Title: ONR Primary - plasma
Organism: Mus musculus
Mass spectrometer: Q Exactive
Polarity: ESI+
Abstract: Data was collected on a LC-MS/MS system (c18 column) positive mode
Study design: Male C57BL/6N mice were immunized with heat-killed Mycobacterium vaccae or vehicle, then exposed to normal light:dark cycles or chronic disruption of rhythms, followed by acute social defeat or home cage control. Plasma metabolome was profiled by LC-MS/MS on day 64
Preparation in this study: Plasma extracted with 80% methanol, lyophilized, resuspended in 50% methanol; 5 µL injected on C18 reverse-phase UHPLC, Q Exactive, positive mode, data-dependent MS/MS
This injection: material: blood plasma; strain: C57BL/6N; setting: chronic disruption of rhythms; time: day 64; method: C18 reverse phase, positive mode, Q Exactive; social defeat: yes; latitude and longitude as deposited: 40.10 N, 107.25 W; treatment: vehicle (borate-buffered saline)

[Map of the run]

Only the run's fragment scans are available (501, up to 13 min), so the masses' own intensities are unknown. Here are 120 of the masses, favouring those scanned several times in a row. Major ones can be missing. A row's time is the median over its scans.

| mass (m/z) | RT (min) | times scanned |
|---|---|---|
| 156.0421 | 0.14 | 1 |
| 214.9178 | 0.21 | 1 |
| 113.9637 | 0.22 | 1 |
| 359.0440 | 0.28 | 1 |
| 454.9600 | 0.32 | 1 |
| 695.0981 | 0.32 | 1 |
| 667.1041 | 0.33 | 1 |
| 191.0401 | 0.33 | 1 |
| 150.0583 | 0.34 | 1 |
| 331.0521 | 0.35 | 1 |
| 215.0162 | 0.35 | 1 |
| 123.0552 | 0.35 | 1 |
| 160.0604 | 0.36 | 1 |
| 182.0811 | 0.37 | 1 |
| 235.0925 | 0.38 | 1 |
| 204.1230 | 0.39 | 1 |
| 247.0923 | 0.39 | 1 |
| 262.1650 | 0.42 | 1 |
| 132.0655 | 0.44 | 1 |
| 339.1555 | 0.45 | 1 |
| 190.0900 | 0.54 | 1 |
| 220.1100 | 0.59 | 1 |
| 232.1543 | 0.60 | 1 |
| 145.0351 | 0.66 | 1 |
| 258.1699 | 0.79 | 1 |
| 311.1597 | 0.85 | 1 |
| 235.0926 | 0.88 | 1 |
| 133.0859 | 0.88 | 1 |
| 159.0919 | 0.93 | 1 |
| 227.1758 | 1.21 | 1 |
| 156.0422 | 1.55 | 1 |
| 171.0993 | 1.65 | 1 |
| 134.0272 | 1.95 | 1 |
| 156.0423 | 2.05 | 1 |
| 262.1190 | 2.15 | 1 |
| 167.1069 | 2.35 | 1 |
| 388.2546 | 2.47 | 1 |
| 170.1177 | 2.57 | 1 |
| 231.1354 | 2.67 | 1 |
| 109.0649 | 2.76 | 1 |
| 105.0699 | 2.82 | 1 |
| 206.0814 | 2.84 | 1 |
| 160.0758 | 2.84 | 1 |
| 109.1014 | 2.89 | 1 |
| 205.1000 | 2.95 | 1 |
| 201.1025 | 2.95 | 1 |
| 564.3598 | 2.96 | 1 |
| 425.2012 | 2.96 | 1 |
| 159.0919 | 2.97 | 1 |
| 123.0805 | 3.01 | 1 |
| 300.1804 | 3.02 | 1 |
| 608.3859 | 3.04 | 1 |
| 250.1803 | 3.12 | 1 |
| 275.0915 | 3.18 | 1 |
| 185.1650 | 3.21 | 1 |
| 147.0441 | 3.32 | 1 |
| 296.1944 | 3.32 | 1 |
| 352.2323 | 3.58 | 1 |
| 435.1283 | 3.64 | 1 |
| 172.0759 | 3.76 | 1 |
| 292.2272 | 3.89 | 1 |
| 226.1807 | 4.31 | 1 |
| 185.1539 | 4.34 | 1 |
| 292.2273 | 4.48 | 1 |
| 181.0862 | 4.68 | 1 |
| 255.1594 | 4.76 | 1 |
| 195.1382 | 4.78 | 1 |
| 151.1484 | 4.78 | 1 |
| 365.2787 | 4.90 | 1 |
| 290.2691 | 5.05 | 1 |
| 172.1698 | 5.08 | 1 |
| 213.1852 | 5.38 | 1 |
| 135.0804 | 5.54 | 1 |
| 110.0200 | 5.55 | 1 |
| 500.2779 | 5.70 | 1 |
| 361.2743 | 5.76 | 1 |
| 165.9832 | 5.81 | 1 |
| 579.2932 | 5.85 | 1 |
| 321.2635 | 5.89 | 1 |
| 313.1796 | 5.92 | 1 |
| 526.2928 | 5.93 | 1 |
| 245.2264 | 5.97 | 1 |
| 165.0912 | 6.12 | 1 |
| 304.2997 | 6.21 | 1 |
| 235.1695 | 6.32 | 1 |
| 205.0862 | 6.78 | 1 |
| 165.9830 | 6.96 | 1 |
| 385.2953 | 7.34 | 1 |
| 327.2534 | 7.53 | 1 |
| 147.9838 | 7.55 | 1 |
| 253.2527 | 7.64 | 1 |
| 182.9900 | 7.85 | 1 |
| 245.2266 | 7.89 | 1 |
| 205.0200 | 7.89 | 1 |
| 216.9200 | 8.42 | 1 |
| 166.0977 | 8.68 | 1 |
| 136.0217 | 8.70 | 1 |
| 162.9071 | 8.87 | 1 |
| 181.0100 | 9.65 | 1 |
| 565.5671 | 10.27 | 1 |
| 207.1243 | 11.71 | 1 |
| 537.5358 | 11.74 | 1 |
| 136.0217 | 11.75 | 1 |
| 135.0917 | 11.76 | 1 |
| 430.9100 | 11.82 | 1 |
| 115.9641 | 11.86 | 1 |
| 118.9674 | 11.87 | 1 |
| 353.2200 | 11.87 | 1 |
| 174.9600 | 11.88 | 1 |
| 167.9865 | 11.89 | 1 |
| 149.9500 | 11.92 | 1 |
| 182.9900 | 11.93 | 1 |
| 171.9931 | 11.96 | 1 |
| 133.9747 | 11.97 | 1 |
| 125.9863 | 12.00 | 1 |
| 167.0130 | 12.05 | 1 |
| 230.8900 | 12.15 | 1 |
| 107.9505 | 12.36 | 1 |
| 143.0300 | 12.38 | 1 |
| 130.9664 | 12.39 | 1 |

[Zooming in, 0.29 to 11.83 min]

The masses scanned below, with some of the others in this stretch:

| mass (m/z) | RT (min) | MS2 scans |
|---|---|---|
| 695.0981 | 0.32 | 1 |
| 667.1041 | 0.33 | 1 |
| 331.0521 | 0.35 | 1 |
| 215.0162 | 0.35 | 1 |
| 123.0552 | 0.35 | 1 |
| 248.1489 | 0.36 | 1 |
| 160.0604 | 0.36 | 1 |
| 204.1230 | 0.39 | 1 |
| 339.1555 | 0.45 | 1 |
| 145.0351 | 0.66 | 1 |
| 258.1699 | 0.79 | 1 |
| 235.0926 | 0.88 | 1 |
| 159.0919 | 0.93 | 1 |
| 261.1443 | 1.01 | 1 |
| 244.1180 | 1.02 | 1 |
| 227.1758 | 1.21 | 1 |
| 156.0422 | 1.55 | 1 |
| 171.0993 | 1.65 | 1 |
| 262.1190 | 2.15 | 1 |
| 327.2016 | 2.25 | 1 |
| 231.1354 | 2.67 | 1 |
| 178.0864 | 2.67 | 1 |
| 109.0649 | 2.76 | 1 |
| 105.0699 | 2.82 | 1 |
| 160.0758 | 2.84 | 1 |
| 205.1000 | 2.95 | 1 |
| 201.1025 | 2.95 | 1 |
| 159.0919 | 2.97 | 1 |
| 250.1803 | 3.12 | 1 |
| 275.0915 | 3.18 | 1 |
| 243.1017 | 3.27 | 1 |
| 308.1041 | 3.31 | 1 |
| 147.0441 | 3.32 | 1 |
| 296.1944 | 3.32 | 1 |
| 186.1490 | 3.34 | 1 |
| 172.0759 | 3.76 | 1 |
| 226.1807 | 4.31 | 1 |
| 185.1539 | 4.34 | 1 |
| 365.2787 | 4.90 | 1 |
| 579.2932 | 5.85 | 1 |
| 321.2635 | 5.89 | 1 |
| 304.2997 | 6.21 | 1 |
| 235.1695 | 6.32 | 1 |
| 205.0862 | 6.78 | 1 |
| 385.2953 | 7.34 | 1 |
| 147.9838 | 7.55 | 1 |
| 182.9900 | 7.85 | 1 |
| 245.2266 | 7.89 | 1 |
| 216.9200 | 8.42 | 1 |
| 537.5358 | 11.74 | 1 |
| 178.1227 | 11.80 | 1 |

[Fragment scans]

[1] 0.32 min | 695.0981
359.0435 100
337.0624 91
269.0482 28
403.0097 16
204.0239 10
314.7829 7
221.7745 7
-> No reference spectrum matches. Tentative formulas, best first: C34H24NaO15+, score 0.24.

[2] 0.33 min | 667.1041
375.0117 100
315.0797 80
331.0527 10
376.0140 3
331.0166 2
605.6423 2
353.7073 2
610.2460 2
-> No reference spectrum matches. Tentative formulas, best first: C33H24NaO14+, score 0.31.

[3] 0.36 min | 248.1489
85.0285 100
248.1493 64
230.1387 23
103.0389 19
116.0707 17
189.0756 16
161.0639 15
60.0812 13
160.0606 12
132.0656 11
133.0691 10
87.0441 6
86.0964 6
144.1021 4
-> CAR 4:0;O, C11H21NO5, [M+H]+; acylcarnitine by its class-specific fragments.
Fragment ions: 60.0812 C3H10N+ | 85.0285 C4H5O2+ | 86.0964 C5H12N+ | 87.0441 C4H7O2+ | 103.0389 C4H7O3+ | 116.0707 C5H10NO2+ | 132.0656 C5H10NO3+ | 160.0606 C6H10NO4+ (loss of C5H12O) | 189.0756 C8H13O5+ (loss of C3H9N) | 230.1387 C11H20NO4+ (loss of H2O) | 248.1493 C11H22NO5+ precursor

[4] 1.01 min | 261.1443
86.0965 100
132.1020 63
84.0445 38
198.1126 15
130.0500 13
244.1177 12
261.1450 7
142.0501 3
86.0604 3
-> C11H20N2O5, seen as [M+H]+. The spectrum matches gamma-Glutamylleucine, CC(C)CC(N=C(O)CCC(N)C(=O)O)C(=O)O (MSI level 2). No standard was run, so an isomer is possible.
Fragment ions: 84.0445 C4H6NO+ | 86.0604 C4H8NO+ | 86.0965 C5H12N+ | 130.0500 C5H8NO3+ | 132.1020 C6H14NO2+ | 142.0501 C6H8NO3+ | 198.1126 C10H16NO3+ (loss of CH5NO2) | 244.1177 C11H18NO5+ (loss of NH3) | 261.1450 C11H21N2O5+ precursor

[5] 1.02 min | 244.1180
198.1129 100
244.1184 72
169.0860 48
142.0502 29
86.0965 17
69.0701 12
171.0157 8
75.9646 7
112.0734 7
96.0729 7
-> Comes out with scan 4, and together they fit one molecule, C11H20N2O5, as [M+H]+ there and [M+H-NH3]+ here. So this ion is probably C11H18NO5+.
Chance of each structure for C11H17NO5 [M+H]+: CC(C)CC(C(=O)O)N1CC(C(=O)O)CC1=O (37%) | CCC(C)C(C(=O)O)N1CC(C(=O)O)CC1=O (5%) | none of these (58%)
Fragment ions: 69.0701 C5H9+ | 86.0965 C5H12N+ | 142.0502 C6H8NO3+ | 169.0860 C9H13O3+ (loss of C2H5NO2) | 198.1129 C10H16NO3+ (loss of CH2O2) | 244.1184 C11H18NO5+ precursor

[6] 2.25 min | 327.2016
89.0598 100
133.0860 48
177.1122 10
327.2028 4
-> C14H30O8, seen as [M+H]+; assigned to heptaethylene glycol, OCCOCCOCCOCCOCCOCCOCCO. (p = 0.97). Likely class: Organooxygen compounds.
Chance of each structure for C14H30O8 [M+H]+: heptaethylene glycol, OCCOCCOCCOCCOCCOCCOCCO (97%) | none of these (3%)
Fragment ions: 89.0598 C4H9O2+ | 133.0860 C6H13O3+ | 177.1122 C8H17O4+ | 327.2028 C14H31O8+ precursor

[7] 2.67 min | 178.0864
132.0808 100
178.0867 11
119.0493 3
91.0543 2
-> Likely formula C10H11NO2 ([M+H]+, ion C10H12NO2+). (p = 0.91).
Chance of each structure for C10H11NO2 [M+H]+: 1,2,3,4-Tetrahydroisoquinoline-3-carboxylic acid, O=C(O)C1Cc2ccccc2CN1 (7%) | 5-amino-2,3-dihydro-1H-indene-2-carboxylic acid, Nc1ccc2c(c1)CC(C(=O)O)C2 (5%) | 5,6,7,8-tetrahydroquinoline-7-carboxylic acid, O=C(O)C1CCc2cccnc2C1 (3%) | none of these (85%)
Fragment ions: 132.0808 C9H10N+ (loss of CH2O2) | 178.0867 C10H12NO2+ precursor

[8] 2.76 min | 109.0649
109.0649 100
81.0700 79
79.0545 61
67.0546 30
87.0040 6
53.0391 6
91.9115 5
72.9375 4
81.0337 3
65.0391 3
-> Ion formula C7H9O+; adduct and structure open. (p = 1.00).
Fragment ions: 53.0391 C4H5+ (loss of C3H4O) | 67.0546 C5H7+ (loss of C2H2O) | 79.0545 C6H7+ (loss of CH2O) | 81.0700 C6H9+ (loss of CO) | 109.0649 C7H9O+ precursor

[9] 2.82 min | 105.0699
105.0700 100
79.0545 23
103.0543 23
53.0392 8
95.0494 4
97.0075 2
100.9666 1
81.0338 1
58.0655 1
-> Ion formula C8H9+; adduct and structure open. (p = 1.00).
Fragment ions: 53.0392 C4H5+ (loss of C4H4) | 79.0545 C6H7+ (loss of C2H2) | 105.0700 C8H9+ precursor

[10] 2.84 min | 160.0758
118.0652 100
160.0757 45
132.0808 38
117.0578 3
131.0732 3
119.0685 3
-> Ion formula C10H10NO+; adduct and structure open. (p = 1.00). Likely class: Indoles and derivatives. Possibly formed in the source.
Fragment ions: 118.0652 C8H8N+ (loss of C2H2O) | 132.0808 C9H10N+ (loss of CO) | 160.0757 C10H10NO+ precursor

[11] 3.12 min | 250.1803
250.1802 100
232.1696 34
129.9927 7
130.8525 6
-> Ion formula C15H24NO2+; adduct and structure open. (p = 0.91).
Fragment ions: 232.1696 C15H22NO+ (loss of H2O) | 250.1802 C15H24NO2+ precursor

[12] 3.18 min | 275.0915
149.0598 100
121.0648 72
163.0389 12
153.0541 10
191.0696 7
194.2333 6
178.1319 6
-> Likely formula C15H14O5 ([M+H]+, ion C15H15O5+). (p = 0.97).
Chance of each structure for C15H14O5 [M+H]+: 6'-Hydroxy-O-desmethylangolensin, CC(C(=O)c1c(O)cc(O)cc1O)c1ccc(O)cc1 (39%) | phloretin, O=C(CCc1ccc(O)cc1)c1c(O)cc(O)cc1O (7%) | 5'-Hydroxy-O-desmethylangolensin, CC(C(=O)c1cc(O)c(O)cc1O)c1ccc(O)cc1 (7%) | 3'-Hydroxy-O-desmethylangolensin, CC(C(=O)c1ccc(O)c(O)c1O)c1ccc(O)cc1 (3%) | none of these (44%)
Fragment ions: 121.0648 C8H9O+ | 149.0598 C9H9O2+ | 153.0541 C8H9O3+ | 163.0389 C9H7O3+ | 191.0696 C11H11O3+ (loss of C4H4O2)

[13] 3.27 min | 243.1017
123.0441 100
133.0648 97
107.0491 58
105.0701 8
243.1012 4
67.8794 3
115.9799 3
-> Ion formula C15H15O3+; adduct and structure open. (p = 1.00).
Fragment ions: 105.0701 C8H9+ | 107.0491 C7H7O+ | 123.0441 C7H7O2+ | 133.0648 C9H9O+ | 243.1012 C15H15O3+ precursor

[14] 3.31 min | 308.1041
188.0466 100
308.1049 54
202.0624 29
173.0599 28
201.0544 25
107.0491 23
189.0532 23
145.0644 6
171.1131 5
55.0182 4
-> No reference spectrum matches. Tentative formulas, best first: C14H15FN3O4+, score 0.14. Low-mass fragments fit 171.1131 C8H15N2O2+, 107.0491 C7H7O+.

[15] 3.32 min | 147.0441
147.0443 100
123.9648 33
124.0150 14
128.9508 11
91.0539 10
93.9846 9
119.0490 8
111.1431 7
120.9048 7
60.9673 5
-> Ion formula C9H7O2+; adduct and structure open.

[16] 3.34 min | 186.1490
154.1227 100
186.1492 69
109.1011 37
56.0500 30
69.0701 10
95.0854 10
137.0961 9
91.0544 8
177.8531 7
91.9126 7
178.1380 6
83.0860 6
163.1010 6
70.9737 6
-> Likely formula C10H19NO2 ([M+H]+, ion C10H20NO2+). (p = 0.91).
Chance of each structure for C10H19NO2 [M+H]+: methyl 2-[1-(aminomethyl)cyclohexyl]acetate, COC(=O)CC1(CN)CCCCC1 (50%) | none of these (50%)
Fragment ions: 56.0500 C3H6N+ | 69.0701 C5H9+ | 83.0860 C6H11+ | 91.0544 C7H7+ | 95.0854 C7H11+ (loss of C3H9NO2) | 109.1011 C8H13+ (loss of C2H7NO2) | 137.0961 C9H13O+ | 154.1227 C9H16NO+ (loss of CH4O) | 186.1492 C10H20NO2+ precursor

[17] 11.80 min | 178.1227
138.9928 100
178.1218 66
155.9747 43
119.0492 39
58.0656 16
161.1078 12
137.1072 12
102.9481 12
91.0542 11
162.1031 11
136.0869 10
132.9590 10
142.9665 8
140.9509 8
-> Best ion formula, uncertain: C11H16NO+. The call may need more than this one scan.

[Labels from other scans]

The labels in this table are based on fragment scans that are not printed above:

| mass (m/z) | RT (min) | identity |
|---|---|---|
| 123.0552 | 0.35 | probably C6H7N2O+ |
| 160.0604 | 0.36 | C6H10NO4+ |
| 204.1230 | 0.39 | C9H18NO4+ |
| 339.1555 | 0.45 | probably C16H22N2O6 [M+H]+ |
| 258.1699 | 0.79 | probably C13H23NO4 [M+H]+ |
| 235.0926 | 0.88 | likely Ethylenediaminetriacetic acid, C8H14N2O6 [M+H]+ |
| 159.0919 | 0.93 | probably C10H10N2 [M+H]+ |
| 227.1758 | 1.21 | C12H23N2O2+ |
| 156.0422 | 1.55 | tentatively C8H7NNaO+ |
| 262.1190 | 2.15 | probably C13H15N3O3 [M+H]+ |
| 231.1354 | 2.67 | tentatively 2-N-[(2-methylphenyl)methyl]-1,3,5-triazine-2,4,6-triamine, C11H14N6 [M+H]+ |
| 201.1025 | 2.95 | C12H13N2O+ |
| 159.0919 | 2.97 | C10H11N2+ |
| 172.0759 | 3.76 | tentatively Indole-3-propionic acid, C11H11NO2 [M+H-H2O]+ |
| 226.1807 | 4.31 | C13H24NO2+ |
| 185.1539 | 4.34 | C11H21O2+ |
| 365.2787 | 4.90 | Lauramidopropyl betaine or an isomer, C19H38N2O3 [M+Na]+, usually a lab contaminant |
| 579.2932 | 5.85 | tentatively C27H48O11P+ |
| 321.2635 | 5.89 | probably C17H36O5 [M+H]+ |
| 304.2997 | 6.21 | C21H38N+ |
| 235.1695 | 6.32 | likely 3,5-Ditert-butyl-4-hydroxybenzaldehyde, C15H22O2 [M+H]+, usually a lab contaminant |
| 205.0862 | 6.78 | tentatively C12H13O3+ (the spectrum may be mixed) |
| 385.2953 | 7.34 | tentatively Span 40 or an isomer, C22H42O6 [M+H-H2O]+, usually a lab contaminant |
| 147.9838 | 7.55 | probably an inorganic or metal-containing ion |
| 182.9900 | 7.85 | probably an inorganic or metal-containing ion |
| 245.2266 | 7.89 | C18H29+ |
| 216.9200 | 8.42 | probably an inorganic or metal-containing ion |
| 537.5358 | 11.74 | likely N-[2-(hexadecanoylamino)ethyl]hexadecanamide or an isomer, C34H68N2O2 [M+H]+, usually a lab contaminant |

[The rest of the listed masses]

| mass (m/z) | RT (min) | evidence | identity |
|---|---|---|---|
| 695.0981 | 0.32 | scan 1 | unassigned |
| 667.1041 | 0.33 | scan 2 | unassigned |
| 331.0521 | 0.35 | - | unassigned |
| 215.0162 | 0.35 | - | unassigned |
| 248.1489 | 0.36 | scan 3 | CAR 4:0;O, C11H21NO5 [M+H]+ |
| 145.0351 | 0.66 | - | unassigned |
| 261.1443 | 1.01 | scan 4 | putatively gamma-Glutamylleucine or an isomer, C11H20N2O5 [M+H]+ |
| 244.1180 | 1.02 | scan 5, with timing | probably [M+H-NH3]+ of the molecule that gives 261.1443 (putatively gamma-Glutamylleucine or an isomer) |
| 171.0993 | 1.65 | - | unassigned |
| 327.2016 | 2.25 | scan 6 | heptaethylene glycol, C14H30O8 [M+H]+, usually a lab contaminant |
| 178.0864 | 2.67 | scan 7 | probably C10H11NO2 [M+H]+ |
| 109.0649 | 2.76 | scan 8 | C7H9O+ |
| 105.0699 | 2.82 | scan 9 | C8H9+ |
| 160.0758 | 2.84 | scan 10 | C10H10NO+ |
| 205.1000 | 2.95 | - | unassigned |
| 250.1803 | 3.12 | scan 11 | C15H24NO2+ |
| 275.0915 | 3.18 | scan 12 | probably C15H14O5 [M+H]+ |
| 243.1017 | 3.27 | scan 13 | C15H15O3+ |
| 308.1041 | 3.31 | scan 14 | unassigned |
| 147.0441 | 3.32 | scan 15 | probably C9H7O2+ |
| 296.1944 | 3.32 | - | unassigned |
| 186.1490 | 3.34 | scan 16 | probably C10H19NO2 [M+H]+ |
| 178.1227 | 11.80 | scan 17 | tentatively C11H16NO+ |

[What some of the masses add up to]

- At 1.01 min, 2 masses probably come from one molecule, putatively gamma-Glutamylleucine or an isomer (C11H20N2O5): 261.1443 [M+H]+ and 244.1180 [M+H-NH3]+.